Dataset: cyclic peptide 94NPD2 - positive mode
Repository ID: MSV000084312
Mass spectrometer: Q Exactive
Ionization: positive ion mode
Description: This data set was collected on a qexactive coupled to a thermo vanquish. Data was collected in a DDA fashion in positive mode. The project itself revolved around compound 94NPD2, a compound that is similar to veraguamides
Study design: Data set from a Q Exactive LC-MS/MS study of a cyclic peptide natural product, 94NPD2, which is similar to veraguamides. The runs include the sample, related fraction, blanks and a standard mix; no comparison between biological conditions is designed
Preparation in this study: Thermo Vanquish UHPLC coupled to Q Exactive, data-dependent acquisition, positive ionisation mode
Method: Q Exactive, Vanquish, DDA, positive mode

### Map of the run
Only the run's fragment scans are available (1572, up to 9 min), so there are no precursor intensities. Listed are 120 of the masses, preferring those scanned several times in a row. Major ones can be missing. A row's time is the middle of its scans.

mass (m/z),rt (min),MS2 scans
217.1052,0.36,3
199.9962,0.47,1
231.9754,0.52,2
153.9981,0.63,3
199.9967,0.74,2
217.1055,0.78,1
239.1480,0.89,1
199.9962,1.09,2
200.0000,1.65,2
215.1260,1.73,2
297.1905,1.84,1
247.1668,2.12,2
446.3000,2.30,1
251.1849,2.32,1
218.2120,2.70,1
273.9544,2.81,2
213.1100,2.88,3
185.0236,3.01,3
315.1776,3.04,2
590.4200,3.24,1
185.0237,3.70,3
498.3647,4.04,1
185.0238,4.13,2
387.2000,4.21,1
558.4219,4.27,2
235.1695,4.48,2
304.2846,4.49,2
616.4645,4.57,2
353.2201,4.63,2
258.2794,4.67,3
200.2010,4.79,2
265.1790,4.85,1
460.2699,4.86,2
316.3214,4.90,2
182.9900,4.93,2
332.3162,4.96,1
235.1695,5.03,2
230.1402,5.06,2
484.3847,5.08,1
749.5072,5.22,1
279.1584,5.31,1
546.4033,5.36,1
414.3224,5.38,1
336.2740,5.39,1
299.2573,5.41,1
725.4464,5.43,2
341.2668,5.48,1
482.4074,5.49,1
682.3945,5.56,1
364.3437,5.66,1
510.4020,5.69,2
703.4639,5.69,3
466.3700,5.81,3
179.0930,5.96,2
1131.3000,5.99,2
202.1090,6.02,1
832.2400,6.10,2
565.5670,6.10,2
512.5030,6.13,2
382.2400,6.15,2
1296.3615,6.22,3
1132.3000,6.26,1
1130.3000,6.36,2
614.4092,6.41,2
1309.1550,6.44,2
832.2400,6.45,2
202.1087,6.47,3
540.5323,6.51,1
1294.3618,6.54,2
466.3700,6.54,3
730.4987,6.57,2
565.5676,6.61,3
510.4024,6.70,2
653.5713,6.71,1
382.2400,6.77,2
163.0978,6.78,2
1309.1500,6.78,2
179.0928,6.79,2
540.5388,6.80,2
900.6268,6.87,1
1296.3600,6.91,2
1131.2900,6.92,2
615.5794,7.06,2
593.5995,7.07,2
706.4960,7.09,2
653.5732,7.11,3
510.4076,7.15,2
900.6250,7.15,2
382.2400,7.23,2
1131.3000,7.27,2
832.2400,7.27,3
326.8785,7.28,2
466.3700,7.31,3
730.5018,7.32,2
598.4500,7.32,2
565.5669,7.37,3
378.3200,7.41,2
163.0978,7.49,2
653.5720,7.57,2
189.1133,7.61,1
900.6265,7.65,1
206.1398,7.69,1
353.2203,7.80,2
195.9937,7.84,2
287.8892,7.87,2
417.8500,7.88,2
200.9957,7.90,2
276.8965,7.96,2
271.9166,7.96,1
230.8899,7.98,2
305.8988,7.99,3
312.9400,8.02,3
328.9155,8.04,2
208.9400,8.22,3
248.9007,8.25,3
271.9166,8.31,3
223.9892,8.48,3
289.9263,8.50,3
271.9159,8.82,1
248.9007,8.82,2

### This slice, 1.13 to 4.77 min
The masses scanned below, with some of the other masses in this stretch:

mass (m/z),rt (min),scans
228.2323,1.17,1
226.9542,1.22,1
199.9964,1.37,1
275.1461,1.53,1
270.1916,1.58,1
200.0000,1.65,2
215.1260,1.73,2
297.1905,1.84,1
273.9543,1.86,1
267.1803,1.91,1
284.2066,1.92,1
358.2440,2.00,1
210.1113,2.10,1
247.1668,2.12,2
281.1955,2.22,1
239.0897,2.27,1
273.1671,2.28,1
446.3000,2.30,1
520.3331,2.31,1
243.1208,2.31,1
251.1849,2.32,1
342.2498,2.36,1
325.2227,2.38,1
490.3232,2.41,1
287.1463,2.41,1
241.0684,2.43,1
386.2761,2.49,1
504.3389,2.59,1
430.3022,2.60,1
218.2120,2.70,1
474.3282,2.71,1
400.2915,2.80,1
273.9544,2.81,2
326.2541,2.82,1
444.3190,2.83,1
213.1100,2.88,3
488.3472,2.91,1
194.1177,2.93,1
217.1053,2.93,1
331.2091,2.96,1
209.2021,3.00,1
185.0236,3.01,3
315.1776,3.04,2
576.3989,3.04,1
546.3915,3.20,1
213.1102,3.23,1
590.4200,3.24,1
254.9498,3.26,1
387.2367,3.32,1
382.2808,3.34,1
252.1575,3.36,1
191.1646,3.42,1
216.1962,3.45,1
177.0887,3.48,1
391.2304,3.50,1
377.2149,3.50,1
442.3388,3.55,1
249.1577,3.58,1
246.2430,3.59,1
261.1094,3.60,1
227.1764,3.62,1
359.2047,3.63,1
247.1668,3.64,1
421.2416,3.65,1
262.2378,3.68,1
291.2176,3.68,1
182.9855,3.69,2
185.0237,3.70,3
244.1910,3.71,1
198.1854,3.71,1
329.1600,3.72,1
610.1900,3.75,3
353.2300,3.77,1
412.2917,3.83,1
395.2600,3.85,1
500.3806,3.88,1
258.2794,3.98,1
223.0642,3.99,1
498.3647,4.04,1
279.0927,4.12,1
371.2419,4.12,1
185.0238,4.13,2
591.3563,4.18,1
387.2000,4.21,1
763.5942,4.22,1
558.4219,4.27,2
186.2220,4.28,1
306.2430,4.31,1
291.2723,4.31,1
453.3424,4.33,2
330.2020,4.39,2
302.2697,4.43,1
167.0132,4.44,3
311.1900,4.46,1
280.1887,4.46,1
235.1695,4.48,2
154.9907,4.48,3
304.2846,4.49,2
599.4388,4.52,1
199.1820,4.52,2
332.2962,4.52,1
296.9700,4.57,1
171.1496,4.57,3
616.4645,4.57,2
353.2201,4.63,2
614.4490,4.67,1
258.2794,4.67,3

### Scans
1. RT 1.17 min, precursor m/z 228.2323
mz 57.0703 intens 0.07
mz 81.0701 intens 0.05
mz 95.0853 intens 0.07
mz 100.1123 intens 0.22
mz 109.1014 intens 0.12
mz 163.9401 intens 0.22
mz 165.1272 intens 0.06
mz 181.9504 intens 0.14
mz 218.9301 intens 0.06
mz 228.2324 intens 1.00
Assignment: Peaks explained: 109.1014 C8H13+, 100.1123 C6H14N+, 95.0853 C7H11+, 81.0701 C6H9+, 57.0703 C4H9+. Ion C14H30NO+, likely [M+H]+ of C14H29NO; structure open.

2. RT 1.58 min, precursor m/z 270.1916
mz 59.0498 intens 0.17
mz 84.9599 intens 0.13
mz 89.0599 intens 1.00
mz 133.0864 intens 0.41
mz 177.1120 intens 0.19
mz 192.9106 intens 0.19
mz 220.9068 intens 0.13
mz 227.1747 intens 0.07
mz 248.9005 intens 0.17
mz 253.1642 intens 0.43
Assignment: Neutral losses: NH3 to 253.1642. Ion C11H28NO6+, likely [M+NH4]+ of C11H24O6; structure open. A better scan would help confirm this. (p = 0.90).
Candidates for C11H24O6 [M+NH4]+, with the chance of each: CC(CO)OCCOCCOCCOCCO (in silico): 0.09 | CC(O)COCCOCCOCCOCCO: 0.09 | 2,5,8,11,14-Pentaoxahexadecan-16-ol, COCCOCCOCCOCCOCCO: 0.06 | none of these: 0.76

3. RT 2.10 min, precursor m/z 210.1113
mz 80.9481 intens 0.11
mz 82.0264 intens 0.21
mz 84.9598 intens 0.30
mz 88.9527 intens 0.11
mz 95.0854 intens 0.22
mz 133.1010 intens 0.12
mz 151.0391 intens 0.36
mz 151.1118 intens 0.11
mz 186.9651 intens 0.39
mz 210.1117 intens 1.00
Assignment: Neutral losses: C3H9N to 151.0391. Tentative composition C11H16NO3+. The call may need more than this one scan. (p = 0.50)

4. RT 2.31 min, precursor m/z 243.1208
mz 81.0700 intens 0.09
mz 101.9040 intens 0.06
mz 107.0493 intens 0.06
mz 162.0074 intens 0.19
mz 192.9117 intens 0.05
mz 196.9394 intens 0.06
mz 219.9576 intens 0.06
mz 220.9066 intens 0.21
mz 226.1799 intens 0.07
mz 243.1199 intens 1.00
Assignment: By mass alone: 81.0700 C6H9+. No confident formula. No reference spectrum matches.

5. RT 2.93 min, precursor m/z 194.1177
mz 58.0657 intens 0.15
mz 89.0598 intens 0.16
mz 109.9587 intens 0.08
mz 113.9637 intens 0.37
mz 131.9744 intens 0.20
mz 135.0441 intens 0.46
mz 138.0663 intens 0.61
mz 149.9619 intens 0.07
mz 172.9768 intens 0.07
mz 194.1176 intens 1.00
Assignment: Neutral losses: C3H9N to 135.0441. Fragment formulas: 135.0441 C8H7O2+, 58.0657 C3H8N+. Tentative composition C11H16NO2+. (p = 0.82).
Candidates, with the chance of each: (4-carboxyphenyl)methyl-trimethylazanium, C[N+](C)(C)Cc1ccc(C(=O)O)cc1 as [M]+: 0.10 | 1,3-Benzodioxolylbutanamine, CCC(N)Cc1ccc2c(c1)OCO2 as [M+H]+: 0.04 | none of these: 0.86

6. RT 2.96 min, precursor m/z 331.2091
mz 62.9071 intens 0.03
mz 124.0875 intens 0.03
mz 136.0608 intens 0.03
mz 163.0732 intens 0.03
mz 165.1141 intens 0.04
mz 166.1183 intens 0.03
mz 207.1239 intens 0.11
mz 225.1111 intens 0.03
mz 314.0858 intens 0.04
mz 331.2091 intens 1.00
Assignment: Tentative composition C15H32NaO6+. Another ion of the same compound would help confirm this.

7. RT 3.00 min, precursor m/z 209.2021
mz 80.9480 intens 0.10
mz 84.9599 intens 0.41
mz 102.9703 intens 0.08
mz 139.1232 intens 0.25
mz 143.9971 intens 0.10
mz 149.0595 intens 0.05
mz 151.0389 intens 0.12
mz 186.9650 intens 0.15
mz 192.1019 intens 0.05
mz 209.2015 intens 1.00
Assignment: By mass alone: 139.1232 C8H15N2+. No confident formula. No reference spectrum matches.

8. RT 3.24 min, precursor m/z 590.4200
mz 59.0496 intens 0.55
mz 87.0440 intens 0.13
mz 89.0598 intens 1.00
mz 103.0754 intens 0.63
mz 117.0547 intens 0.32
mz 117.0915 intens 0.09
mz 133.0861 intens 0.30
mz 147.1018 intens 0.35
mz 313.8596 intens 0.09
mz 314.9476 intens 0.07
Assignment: By mass alone: 117.0547 C5H9O3+, 89.0598 C4H9O2+, 87.0440 C4H7O2+, 59.0496 C3H7O+. Commonly read as 89.0598 (polyethylene glycol unit), though other structures fit. Candidate ion formulas, none certain: C31H61NO7P+ 0.32. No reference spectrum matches.

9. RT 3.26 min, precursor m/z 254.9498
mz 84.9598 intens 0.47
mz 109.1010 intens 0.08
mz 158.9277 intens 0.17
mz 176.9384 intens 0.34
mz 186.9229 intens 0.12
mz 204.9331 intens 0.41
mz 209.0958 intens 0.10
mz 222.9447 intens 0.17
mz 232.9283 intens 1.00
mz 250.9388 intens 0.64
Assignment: Likely inorganic or metal-containing ion. (p = 0.80)

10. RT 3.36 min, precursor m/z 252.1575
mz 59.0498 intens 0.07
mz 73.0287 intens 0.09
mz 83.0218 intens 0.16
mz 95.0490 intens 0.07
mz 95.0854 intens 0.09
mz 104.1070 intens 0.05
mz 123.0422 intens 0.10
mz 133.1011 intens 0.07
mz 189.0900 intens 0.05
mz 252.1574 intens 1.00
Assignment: Ion C12H23NNaO3+, likely [M+Na]+ of C12H23NO3; structure open. Another ion of the same compound would help confirm this. (p = 0.92)

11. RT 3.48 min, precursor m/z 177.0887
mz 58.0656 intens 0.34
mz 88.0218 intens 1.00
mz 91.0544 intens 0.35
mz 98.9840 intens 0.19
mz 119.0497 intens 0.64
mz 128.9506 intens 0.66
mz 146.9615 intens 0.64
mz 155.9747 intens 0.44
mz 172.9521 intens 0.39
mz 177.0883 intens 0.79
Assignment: By mass alone: 58.0656 C3H8N+. No confident formula. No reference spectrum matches.

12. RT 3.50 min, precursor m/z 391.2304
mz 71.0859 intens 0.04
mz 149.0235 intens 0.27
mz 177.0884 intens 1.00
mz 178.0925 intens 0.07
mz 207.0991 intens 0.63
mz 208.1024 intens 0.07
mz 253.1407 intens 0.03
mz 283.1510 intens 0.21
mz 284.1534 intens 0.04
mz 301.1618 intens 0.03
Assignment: Assigned ions: 149.0235 C8H5O3+, 71.0859 C5H11+. Likely Hexa(methoxymethyl)melamine, COCN(COC)c1nc(N(COC)COC)nc(N(COC)COC)n1 (C15H30N6O6, [M+H]+). (p = 0.78). Likely class: Organonitrogen compounds.
Candidates for C15H30N6O6 [M+H]+, with the chance of each: Hexa(methoxymethyl)melamine, COCN(COC)c1nc(N(COC)COC)nc(N(COC)COC)n1: 0.78 | none of these: 0.22

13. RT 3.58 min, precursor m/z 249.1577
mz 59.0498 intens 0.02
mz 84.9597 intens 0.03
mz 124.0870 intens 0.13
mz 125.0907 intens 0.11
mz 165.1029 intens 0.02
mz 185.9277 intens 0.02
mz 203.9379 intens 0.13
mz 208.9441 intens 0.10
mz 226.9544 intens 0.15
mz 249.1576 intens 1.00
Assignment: Tentative composition C12H22N2NaO2+. Another ion of the same compound would help confirm this.

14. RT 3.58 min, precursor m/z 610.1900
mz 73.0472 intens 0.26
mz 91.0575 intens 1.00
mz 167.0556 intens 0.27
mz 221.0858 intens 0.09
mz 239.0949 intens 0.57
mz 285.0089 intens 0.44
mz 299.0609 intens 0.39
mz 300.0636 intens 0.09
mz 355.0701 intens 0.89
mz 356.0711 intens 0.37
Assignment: Likely siloxane background ion. (p = 0.95)

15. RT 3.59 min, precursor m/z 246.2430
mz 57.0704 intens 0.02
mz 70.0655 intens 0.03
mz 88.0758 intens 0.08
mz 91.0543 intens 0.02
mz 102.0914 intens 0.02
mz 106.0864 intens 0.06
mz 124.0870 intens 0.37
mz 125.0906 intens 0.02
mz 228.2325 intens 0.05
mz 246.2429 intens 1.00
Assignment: Neutral losses: H2O to 228.2325. Peaks explained: 228.2325 C14H30NO+, 57.0704 C4H9+. The ion is C14H32NO2+.

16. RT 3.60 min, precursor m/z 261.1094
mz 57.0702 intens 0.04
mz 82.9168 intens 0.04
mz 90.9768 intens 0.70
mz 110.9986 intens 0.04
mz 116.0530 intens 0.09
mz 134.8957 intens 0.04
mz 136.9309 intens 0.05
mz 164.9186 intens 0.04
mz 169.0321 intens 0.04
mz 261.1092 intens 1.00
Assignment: Tentative composition C13H18NaO4+. Another ion of the same compound would help confirm this.

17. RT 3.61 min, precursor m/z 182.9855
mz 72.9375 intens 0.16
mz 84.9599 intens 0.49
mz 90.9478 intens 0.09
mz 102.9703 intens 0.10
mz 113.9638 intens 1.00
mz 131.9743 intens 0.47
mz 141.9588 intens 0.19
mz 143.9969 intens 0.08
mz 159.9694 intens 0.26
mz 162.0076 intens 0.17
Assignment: Likely inorganic or metal-containing ion. (p = 0.80)

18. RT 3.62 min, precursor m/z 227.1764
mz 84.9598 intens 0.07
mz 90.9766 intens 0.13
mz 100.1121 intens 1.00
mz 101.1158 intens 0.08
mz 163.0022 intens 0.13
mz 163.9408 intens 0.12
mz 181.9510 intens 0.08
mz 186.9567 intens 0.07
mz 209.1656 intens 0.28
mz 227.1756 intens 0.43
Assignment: Neutral losses: H2O to 209.1656. Assigned product ions: 209.1656 C12H21N2O+, 100.1121 C6H14N+. Ion C12H23N2O2+, likely [M+H]+ of C12H22N2O2; structure open. (p = 0.88).
Candidates for C12H22N2O2 [M+H]+, with the chance of each: 1,8-diazacyclotetradecane-2,7-dione, O=C1CCCCC(=O)NCCCCCCN1: 0.44 | none of these: 0.56

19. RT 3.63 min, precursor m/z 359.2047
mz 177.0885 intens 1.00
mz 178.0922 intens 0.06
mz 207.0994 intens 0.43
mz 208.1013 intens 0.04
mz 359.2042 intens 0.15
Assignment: The ion is C14H27N6O5+. (p = 0.97)

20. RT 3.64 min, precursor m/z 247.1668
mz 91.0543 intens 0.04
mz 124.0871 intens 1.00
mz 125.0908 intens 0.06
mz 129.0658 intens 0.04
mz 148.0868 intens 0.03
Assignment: The ion is C12H19N6+. A better scan would help confirm this. (p = 0.93)

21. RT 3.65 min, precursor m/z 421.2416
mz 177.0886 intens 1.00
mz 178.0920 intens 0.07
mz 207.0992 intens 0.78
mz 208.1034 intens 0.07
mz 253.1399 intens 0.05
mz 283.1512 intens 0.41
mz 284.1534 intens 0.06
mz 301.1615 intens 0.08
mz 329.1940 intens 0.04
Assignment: Fragments: 301.1615 C11H21N6O4+, 283.1512 C10H23N2O7+, 253.1399 C9H21N2O6+. Likely COCOCN(COC)c1nc(N(COC)COC)nc(N(COC)COC)n1 (C16H32N6O7, [M+H]+). (p = 0.76).
Candidates for C16H32N6O7 [M+H]+, with the chance of each: COCOCN(COC)c1nc(N(COC)COC)nc(N(COC)COC)n1: 0.76 | none of these: 0.24

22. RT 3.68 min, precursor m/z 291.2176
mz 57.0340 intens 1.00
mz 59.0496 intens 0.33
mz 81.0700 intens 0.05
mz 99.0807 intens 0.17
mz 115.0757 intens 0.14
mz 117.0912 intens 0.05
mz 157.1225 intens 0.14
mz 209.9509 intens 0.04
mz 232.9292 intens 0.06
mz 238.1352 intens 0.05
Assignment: Tentatively C=CCOCC(C)OCC(C)OCC(C)OCC(C)O or a related isomer (C15H30O5, [M+H]+). (p = 0.51).
Candidates for C15H30O5 [M+H]+, with the chance of each: C=CCOCC(C)OCC(C)OCC(C)OCC(C)O: 0.40 | 2-[2-[2-(2-prop-2-enoxypropoxy)propoxy]propoxy]propan-1-ol, C=CCOC(C)COC(C)COC(C)COC(C)CO: 0.18 | none of these: 0.42

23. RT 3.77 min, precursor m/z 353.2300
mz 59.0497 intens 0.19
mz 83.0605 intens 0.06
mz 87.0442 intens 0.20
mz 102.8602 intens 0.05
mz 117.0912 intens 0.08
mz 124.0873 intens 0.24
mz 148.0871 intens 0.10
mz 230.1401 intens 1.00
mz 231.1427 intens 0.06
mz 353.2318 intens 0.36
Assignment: By mass alone: 87.0442 C4H7O2+, 83.0605 C4H7N2+, 59.0497 C3H7O+. No confident formula. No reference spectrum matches.

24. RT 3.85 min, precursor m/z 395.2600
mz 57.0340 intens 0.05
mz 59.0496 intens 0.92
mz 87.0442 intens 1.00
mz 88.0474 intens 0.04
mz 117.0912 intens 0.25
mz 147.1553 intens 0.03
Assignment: Peaks explained: 117.0912 C6H13O2+, 87.0442 C4H7O2+, 59.0496 C3H7O+, 57.0340 C3H5O+. Tentative composition C19H39O8+. (p = 0.79)

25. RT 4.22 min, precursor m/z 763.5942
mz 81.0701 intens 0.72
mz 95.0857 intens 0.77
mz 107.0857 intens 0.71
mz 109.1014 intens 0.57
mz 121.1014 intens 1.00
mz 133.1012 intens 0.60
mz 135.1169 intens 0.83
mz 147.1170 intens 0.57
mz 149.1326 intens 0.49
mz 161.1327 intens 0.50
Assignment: By mass alone: 147.1170 C11H15+, 121.1014 C9H13+, 107.0857 C8H11+, 95.0857 C7H11+, 81.0701 C6H9+. No confident formula. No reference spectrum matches.

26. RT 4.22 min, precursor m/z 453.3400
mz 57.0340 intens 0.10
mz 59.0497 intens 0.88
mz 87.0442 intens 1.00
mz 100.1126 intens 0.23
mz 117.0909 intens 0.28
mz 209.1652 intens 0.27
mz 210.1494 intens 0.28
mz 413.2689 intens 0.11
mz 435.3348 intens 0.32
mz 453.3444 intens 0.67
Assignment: By mass alone: 100.1126 C6H14N+, 87.0442 C4H7O2+, 59.0497 C3H7O+, 57.0340 C3H5O+. No confident formula. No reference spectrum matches.

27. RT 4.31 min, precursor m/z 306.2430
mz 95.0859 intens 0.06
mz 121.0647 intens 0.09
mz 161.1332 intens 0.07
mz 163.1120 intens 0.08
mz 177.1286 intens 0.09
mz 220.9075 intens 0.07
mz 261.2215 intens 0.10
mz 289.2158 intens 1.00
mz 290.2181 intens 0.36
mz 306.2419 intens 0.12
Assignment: Neutral losses: NH3 to 289.2158. By mass alone: 161.1332 C12H17+, 95.0859 C7H11+. No confident formula. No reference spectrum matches.

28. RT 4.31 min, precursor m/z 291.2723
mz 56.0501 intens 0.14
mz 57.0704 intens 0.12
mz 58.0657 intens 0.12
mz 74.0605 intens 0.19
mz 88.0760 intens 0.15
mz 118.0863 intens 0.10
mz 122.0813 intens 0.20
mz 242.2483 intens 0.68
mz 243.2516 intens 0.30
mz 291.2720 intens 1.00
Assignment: Tentative composition C16H36NO3+. The selected precursor is its M+1 isotope peak. (p = 0.72)

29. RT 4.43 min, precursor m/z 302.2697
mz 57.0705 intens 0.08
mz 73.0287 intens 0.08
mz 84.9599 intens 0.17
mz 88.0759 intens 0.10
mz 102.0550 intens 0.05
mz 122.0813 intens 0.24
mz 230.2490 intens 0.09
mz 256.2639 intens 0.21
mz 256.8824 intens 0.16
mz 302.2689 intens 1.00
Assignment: Neutral losses: CH2O2 to 256.2639. Tentative composition C17H36NO3+. A better scan would help confirm this. (p = 0.89)

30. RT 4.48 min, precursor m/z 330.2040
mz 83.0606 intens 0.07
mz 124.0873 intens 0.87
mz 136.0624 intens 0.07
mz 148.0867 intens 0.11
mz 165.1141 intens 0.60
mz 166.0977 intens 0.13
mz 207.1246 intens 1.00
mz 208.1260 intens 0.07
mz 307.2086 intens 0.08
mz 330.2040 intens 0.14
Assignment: By mass alone: 83.0606 C4H7N2+. Candidate ion formulas, none certain: C15H28N3O5+ 0.17. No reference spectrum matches.

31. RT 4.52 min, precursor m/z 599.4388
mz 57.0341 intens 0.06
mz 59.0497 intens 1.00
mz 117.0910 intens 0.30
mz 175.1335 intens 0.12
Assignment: Assigned ions: 175.1335 C9H19O3+, 117.0910 C6H13O2+, 59.0497 C3H7O+, 57.0341 C3H5O+. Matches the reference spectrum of PPG (10). Formula C30H62O11, ion [M+H]+, structure CC(O)COC(C)COC(C)COC(C)COC(C)COC(C)COC(C)COC(C)COC(C)COC(C)CO.

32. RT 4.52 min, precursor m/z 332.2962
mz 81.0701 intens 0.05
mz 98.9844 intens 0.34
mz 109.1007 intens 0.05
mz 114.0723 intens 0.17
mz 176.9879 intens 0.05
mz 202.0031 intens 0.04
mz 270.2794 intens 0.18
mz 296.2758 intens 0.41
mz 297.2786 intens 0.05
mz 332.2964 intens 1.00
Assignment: Neutral losses: 2 H2O to 296.2758. By mass alone: 81.0701 C6H9+. No confident formula. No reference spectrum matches.

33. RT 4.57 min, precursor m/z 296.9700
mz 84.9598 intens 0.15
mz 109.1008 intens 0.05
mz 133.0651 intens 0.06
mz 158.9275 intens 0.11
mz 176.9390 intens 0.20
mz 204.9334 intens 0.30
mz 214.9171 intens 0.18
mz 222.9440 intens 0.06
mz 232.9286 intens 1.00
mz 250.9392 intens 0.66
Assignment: Likely inorganic or metal-containing ion. (p = 0.80)

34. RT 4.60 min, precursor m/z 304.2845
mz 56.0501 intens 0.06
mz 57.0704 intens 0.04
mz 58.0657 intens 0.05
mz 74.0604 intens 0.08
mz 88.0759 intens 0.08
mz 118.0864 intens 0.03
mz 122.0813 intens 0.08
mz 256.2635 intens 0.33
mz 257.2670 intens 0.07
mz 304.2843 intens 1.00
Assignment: Peaks explained: 256.2635 C16H34NO+, 88.0759 C4H10NO+, 74.0604 C3H8NO+. Tentatively N,N-bis(2-hydroxyethyl)tridecan-1-amine oxide, CCCCCCCCCCCCC[N+]([O-])(CCO)CCO or a related isomer (C17H37NO3, [M+H]+). (p = 0.56)

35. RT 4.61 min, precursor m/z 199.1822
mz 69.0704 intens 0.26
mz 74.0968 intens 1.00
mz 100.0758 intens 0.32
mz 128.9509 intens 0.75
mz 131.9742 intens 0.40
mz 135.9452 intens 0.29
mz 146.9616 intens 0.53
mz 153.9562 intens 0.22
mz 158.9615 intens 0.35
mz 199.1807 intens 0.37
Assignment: Assigned ions: 100.0758 C5H10NO+, 74.0968 C4H12N+, 69.0704 C5H9+. Ion C11H23N2O+, likely [M+H]+ of C11H22N2O; structure open. Much of the strong signal is not assigned to this ion.

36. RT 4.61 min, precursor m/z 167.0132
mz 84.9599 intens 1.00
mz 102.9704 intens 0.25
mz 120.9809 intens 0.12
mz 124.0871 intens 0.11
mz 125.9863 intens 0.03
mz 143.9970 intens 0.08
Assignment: Likely inorganic or metal-containing ion. (p = 0.80)

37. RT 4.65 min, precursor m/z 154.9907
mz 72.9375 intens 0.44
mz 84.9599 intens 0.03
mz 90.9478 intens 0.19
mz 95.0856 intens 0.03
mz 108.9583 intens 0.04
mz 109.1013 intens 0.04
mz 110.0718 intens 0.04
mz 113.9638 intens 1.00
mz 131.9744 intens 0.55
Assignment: Likely inorganic or metal-containing ion. (p = 0.80)

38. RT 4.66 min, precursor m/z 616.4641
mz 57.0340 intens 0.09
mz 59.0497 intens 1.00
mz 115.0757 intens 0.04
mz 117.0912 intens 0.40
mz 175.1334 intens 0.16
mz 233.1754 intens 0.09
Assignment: Appears at about the same time as scan 31, and the two masses fit one molecule, C30H62O11, as [M+H]+ there and [M+NH4]+ here. Assigned ions: 175.1334 C9H19O3+, 117.0912 C6H13O2+, 59.0497 C3H7O+. Likely PPG (10), CC(O)COC(C)COC(C)COC(C)COC(C)COC(C)COC(C)COC(C)COC(C)COC(C)CO (C30H62O11, [M+NH4]+). (p = 0.81).
Candidates for C30H62O11 [M+NH4]+, with the chance of each: PPG (10), CC(O)COC(C)COC(C)COC(C)COC(C)COC(C)COC(C)COC(C)COC(C)COC(C)CO: 0.81 | CC(O)COC(C)COC(C)COC(C)COC(C)COCC(C)OCC(C)OCC(C)OCC(C)OCC(C)O: 0.06 | none of these: 0.13

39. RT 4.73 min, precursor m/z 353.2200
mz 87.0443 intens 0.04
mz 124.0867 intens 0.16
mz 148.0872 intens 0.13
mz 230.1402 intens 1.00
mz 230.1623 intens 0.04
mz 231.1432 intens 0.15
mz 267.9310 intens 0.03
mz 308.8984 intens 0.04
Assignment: Likely magnesium adduct ion: MgC13H35N3O4S+. A better scan would help confirm this. (p = 0.66)

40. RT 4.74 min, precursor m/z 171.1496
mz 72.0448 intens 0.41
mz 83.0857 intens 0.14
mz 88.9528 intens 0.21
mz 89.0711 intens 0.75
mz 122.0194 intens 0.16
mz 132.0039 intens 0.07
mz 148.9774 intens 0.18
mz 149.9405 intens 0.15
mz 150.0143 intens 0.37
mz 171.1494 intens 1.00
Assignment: Fragment formulas: 89.0711 C3H9N2O+, 83.0857 C6H11+, 72.0448 C3H6NO+. Tentatively 3-Cyclohexyl-1,1-dimethylurea, CN(C)C(=O)NC1CCCCC1 (C9H18N2O, [M+H]+). (p = 0.61).
Candidates for C9H18N2O [M+H]+, with the chance of each: 3-Cyclohexyl-1,1-dimethylurea, CN(C)C(=O)NC1CCCCC1: 0.61 | none of these: 0.39

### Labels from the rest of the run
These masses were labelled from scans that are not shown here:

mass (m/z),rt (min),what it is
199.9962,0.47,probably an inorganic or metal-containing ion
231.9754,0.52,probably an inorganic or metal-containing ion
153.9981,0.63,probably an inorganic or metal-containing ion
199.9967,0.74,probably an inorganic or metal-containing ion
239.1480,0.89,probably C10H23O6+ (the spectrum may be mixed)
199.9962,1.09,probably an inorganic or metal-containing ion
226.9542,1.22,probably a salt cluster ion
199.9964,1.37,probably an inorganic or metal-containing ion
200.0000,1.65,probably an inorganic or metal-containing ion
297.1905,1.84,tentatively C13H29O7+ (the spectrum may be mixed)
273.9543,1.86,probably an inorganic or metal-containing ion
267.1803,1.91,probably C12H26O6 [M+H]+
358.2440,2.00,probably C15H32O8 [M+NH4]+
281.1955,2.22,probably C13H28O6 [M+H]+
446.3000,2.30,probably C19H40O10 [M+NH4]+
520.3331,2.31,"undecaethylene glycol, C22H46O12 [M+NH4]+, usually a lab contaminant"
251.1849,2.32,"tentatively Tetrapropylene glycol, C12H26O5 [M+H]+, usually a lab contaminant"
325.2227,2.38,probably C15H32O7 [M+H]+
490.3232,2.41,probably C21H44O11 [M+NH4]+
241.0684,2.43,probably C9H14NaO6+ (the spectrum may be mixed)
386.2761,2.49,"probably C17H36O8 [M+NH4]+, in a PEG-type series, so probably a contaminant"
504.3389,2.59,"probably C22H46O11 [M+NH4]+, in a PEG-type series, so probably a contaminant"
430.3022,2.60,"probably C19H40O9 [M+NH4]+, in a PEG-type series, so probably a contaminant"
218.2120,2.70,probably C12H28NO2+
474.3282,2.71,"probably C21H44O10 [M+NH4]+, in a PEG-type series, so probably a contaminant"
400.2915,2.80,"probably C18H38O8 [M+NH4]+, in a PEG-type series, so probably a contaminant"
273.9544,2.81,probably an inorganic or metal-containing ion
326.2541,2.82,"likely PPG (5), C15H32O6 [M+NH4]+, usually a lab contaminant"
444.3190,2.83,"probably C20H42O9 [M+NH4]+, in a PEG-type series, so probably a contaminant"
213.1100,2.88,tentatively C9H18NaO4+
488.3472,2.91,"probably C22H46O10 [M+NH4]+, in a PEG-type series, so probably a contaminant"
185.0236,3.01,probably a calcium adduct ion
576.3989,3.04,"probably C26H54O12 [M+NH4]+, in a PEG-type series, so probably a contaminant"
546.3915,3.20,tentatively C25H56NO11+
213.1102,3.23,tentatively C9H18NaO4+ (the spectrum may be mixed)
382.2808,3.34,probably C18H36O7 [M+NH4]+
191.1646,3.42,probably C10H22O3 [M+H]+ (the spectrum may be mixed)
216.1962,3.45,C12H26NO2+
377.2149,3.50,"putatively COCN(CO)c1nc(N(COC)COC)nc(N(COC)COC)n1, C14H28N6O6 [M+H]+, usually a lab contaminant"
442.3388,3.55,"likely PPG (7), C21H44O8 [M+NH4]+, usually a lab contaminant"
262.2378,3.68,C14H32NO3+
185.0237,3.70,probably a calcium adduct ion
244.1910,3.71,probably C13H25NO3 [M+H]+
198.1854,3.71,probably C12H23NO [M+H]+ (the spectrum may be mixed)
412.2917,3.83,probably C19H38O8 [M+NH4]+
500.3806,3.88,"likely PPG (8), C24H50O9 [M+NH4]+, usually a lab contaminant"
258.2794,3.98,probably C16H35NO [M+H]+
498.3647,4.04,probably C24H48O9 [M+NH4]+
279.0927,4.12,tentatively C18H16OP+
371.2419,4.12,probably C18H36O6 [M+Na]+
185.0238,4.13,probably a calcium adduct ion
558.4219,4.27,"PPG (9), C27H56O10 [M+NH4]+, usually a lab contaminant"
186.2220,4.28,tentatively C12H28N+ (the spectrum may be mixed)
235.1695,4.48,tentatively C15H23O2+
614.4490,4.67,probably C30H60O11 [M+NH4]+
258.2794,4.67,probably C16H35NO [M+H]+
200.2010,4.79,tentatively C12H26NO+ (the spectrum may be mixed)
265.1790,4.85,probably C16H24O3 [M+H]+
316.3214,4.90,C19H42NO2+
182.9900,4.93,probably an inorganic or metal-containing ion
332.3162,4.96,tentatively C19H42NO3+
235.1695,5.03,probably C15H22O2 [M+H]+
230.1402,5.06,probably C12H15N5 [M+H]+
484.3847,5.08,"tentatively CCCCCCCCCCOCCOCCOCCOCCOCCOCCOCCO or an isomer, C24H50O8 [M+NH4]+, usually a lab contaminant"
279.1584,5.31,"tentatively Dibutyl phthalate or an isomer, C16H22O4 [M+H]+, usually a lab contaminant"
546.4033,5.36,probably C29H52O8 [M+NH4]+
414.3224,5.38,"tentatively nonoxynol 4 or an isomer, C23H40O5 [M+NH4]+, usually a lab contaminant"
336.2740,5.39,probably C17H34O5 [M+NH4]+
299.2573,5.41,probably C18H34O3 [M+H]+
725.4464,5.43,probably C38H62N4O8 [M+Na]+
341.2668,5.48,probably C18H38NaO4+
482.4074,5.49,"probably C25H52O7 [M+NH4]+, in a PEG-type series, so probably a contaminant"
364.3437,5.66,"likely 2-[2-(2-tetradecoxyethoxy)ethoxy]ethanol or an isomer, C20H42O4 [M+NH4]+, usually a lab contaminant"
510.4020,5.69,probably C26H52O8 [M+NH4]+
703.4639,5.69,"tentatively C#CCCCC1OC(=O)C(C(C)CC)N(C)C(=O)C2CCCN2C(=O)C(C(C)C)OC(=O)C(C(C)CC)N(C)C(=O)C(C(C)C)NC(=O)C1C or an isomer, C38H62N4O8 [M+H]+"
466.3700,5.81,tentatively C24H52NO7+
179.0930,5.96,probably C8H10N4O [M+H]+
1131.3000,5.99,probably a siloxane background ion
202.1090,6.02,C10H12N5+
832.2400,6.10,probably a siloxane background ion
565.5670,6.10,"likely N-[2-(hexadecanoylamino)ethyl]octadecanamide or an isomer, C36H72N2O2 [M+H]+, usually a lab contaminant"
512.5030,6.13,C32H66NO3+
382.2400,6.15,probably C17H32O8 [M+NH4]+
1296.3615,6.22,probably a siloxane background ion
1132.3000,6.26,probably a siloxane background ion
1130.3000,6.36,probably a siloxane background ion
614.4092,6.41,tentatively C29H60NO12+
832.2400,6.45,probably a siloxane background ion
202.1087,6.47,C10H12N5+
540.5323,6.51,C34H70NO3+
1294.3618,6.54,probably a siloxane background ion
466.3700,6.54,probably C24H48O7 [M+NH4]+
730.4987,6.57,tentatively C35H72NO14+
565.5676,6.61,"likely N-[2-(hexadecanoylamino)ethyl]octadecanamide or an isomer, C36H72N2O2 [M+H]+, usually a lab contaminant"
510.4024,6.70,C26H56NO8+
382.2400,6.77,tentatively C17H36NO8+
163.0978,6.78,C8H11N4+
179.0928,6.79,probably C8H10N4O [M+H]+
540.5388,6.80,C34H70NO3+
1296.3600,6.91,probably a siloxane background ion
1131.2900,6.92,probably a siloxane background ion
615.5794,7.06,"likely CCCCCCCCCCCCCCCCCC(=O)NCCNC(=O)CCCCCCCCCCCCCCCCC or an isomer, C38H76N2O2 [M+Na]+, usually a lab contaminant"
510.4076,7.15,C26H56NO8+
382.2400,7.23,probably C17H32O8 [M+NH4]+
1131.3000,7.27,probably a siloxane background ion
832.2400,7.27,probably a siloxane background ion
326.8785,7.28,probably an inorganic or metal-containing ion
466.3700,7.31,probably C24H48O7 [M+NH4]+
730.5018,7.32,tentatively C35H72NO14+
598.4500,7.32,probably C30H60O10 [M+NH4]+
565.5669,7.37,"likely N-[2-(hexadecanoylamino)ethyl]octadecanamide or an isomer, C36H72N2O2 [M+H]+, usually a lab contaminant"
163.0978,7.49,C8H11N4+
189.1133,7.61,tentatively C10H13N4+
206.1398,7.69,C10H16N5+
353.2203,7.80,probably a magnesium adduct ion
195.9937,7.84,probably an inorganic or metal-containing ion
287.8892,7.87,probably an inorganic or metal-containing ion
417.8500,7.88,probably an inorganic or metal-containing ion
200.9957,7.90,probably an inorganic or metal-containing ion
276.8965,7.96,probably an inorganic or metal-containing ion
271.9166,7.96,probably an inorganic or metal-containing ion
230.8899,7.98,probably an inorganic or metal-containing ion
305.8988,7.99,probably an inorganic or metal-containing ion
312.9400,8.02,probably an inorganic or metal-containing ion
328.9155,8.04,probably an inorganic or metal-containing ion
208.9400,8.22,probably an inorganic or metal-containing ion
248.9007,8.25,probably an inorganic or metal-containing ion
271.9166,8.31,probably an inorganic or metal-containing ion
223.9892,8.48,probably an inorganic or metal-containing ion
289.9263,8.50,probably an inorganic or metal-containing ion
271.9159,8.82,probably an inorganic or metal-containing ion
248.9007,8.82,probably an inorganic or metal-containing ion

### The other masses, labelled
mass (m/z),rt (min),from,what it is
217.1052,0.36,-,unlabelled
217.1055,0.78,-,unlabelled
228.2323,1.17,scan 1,probably C14H29NO [M+H]+
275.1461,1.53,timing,probably [M+Na]+ of the molecule that gives 270.1916 (C11H24O6)
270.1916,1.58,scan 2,probably C11H24O6 [M+NH4]+
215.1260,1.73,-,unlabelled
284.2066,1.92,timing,probably [M+NH4]+ of the molecule that gives 267.1803 (C12H26O6)
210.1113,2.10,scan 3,tentatively C11H16NO3+
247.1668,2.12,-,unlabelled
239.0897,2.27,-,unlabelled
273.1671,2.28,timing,"probably [M+Na]+ of the molecule that gives 251.1849 (tentatively Tetrapropylene glycol), usually a lab contaminant"
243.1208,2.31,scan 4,unlabelled
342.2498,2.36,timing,probably [M+NH4]+ of the molecule that gives 325.2227 (C15H32O7)
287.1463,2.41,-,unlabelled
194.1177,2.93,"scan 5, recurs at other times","tentatively C11H16NO2+ (perhaps background, or a peak's tail)"
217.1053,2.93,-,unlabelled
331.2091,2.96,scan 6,tentatively C15H32NaO6+
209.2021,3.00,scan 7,unlabelled
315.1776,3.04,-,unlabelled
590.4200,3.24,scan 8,unlabelled
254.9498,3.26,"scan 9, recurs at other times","probably an inorganic or metal-containing ion (perhaps background, or a peak's tail)"
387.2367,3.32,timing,probably [M+Na]+ of the molecule that gives 382.2808 (C18H36O7)
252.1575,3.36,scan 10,probably C12H23NO3 [M+Na]+
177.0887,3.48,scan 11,unlabelled
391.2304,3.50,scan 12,"likely Hexa(methoxymethyl)melamine, C15H30N6O6 [M+H]+, usually a lab contaminant"
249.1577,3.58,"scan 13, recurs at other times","tentatively C12H22N2NaO2+ (perhaps background, or a peak's tail)"
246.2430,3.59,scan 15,probably C14H32NO2+
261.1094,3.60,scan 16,tentatively C13H18NaO4+
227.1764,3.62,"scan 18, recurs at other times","probably C12H22N2O2 [M+H]+ (perhaps background, or a peak's tail)"
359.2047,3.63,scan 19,C14H27N6O5+
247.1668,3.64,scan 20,probably C12H19N6+
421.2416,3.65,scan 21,"likely COCOCN(COC)c1nc(N(COC)COC)nc(N(COC)COC)n1, C16H32N6O7 [M+H]+, usually a lab contaminant"
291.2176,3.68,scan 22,"tentatively C=CCOCC(C)OCC(C)OCC(C)OCC(C)O or an isomer, C15H30O5 [M+H]+, usually a lab contaminant"
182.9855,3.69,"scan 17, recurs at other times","probably an inorganic or metal-containing ion (perhaps background, or a peak's tail)"
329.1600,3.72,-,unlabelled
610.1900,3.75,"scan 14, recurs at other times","probably a siloxane background ion (perhaps background, or a peak's tail)"
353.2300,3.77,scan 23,unlabelled
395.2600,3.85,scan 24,tentatively C19H39O8+
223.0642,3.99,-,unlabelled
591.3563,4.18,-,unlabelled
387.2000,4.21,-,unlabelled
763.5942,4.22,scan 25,unlabelled
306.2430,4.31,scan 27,unlabelled
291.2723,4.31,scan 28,perhaps an isotope peak of C16H36NO3+
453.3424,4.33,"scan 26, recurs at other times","unlabelled (perhaps background, or a peak's tail)"
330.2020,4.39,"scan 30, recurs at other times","unlabelled (perhaps background, or a peak's tail)"
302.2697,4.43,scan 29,tentatively C17H36NO3+
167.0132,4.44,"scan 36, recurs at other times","probably an inorganic or metal-containing ion (perhaps background, or a peak's tail)"
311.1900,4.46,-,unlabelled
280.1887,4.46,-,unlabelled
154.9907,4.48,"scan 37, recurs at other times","probably an inorganic or metal-containing ion (perhaps background, or a peak's tail)"
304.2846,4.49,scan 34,"tentatively N,N-bis(2-hydroxyethyl)tridecan-1-amine oxide or an isomer, C17H37NO3 [M+H]+, usually a lab contaminant"
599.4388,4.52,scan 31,"putatively PPG (10), C30H62O11 [M+H]+, usually a lab contaminant"
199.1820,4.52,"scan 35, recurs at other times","probably C11H22N2O [M+H]+ (the spectrum may be mixed) (perhaps background, or a peak's tail)"
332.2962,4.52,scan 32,unlabelled
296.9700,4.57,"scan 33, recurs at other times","probably an inorganic or metal-containing ion (perhaps background, or a peak's tail)"
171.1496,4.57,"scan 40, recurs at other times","tentatively 3-Cyclohexyl-1,1-dimethylurea, C9H18N2O [M+H]+ (perhaps background, or a peak's tail)"
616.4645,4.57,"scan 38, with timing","probably [M+NH4]+ of the molecule that gives 599.4388 (putatively PPG (10)), usually a lab contaminant"
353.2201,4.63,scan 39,probably a magnesium adduct ion
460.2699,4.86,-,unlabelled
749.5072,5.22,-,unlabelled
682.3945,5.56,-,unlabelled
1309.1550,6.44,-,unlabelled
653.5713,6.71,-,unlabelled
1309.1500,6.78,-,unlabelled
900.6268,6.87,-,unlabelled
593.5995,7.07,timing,"probably [M+H]+ of the molecule that gives 615.5794 (C38H76N2O2), usually a lab contaminant"
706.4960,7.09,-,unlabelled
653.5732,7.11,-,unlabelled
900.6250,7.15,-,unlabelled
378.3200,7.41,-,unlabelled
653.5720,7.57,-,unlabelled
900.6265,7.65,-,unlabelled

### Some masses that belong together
- At 1.58 min, 2 masses probably come from one molecule, C11H24O6: 270.1916 [M+NH4]+ and 275.1461 [M+Na]+.
- At 1.91 min, 2 masses probably come from one molecule, C12H26O6: 267.1803 [M+H]+ and 284.2066 [M+NH4]+.
- At 2.32 min, 2 masses probably come from one molecule, tentatively Tetrapropylene glycol (C12H26O5), usually a lab contaminant: 251.1849 [M+H]+ and 273.1671 [M+Na]+.
- At 2.38 min, 2 masses probably come from one molecule, C15H32O7: 325.2227 [M+H]+ and 342.2498 [M+NH4]+.
- At 3.34 min, 2 masses probably come from one molecule, C18H36O7: 382.2808 [M+NH4]+ and 387.2367 [M+Na]+.
- At 4.52 min, 2 masses probably come from one molecule, putatively PPG (10) (C30H62O11), usually a lab contaminant: 599.4388 [M+H]+ and 616.4645 [M+NH4]+.
- At 7.06 min, 2 masses probably come from one molecule, likely CCCCCCCCCCCCCCCCCC(=O)NCCNC(=O)CCCCCCCCCCCCCCCCC or an isomer (C38H76N2O2), usually a lab contaminant: 615.5794 [M+Na]+ and 593.5995 [M+H]+.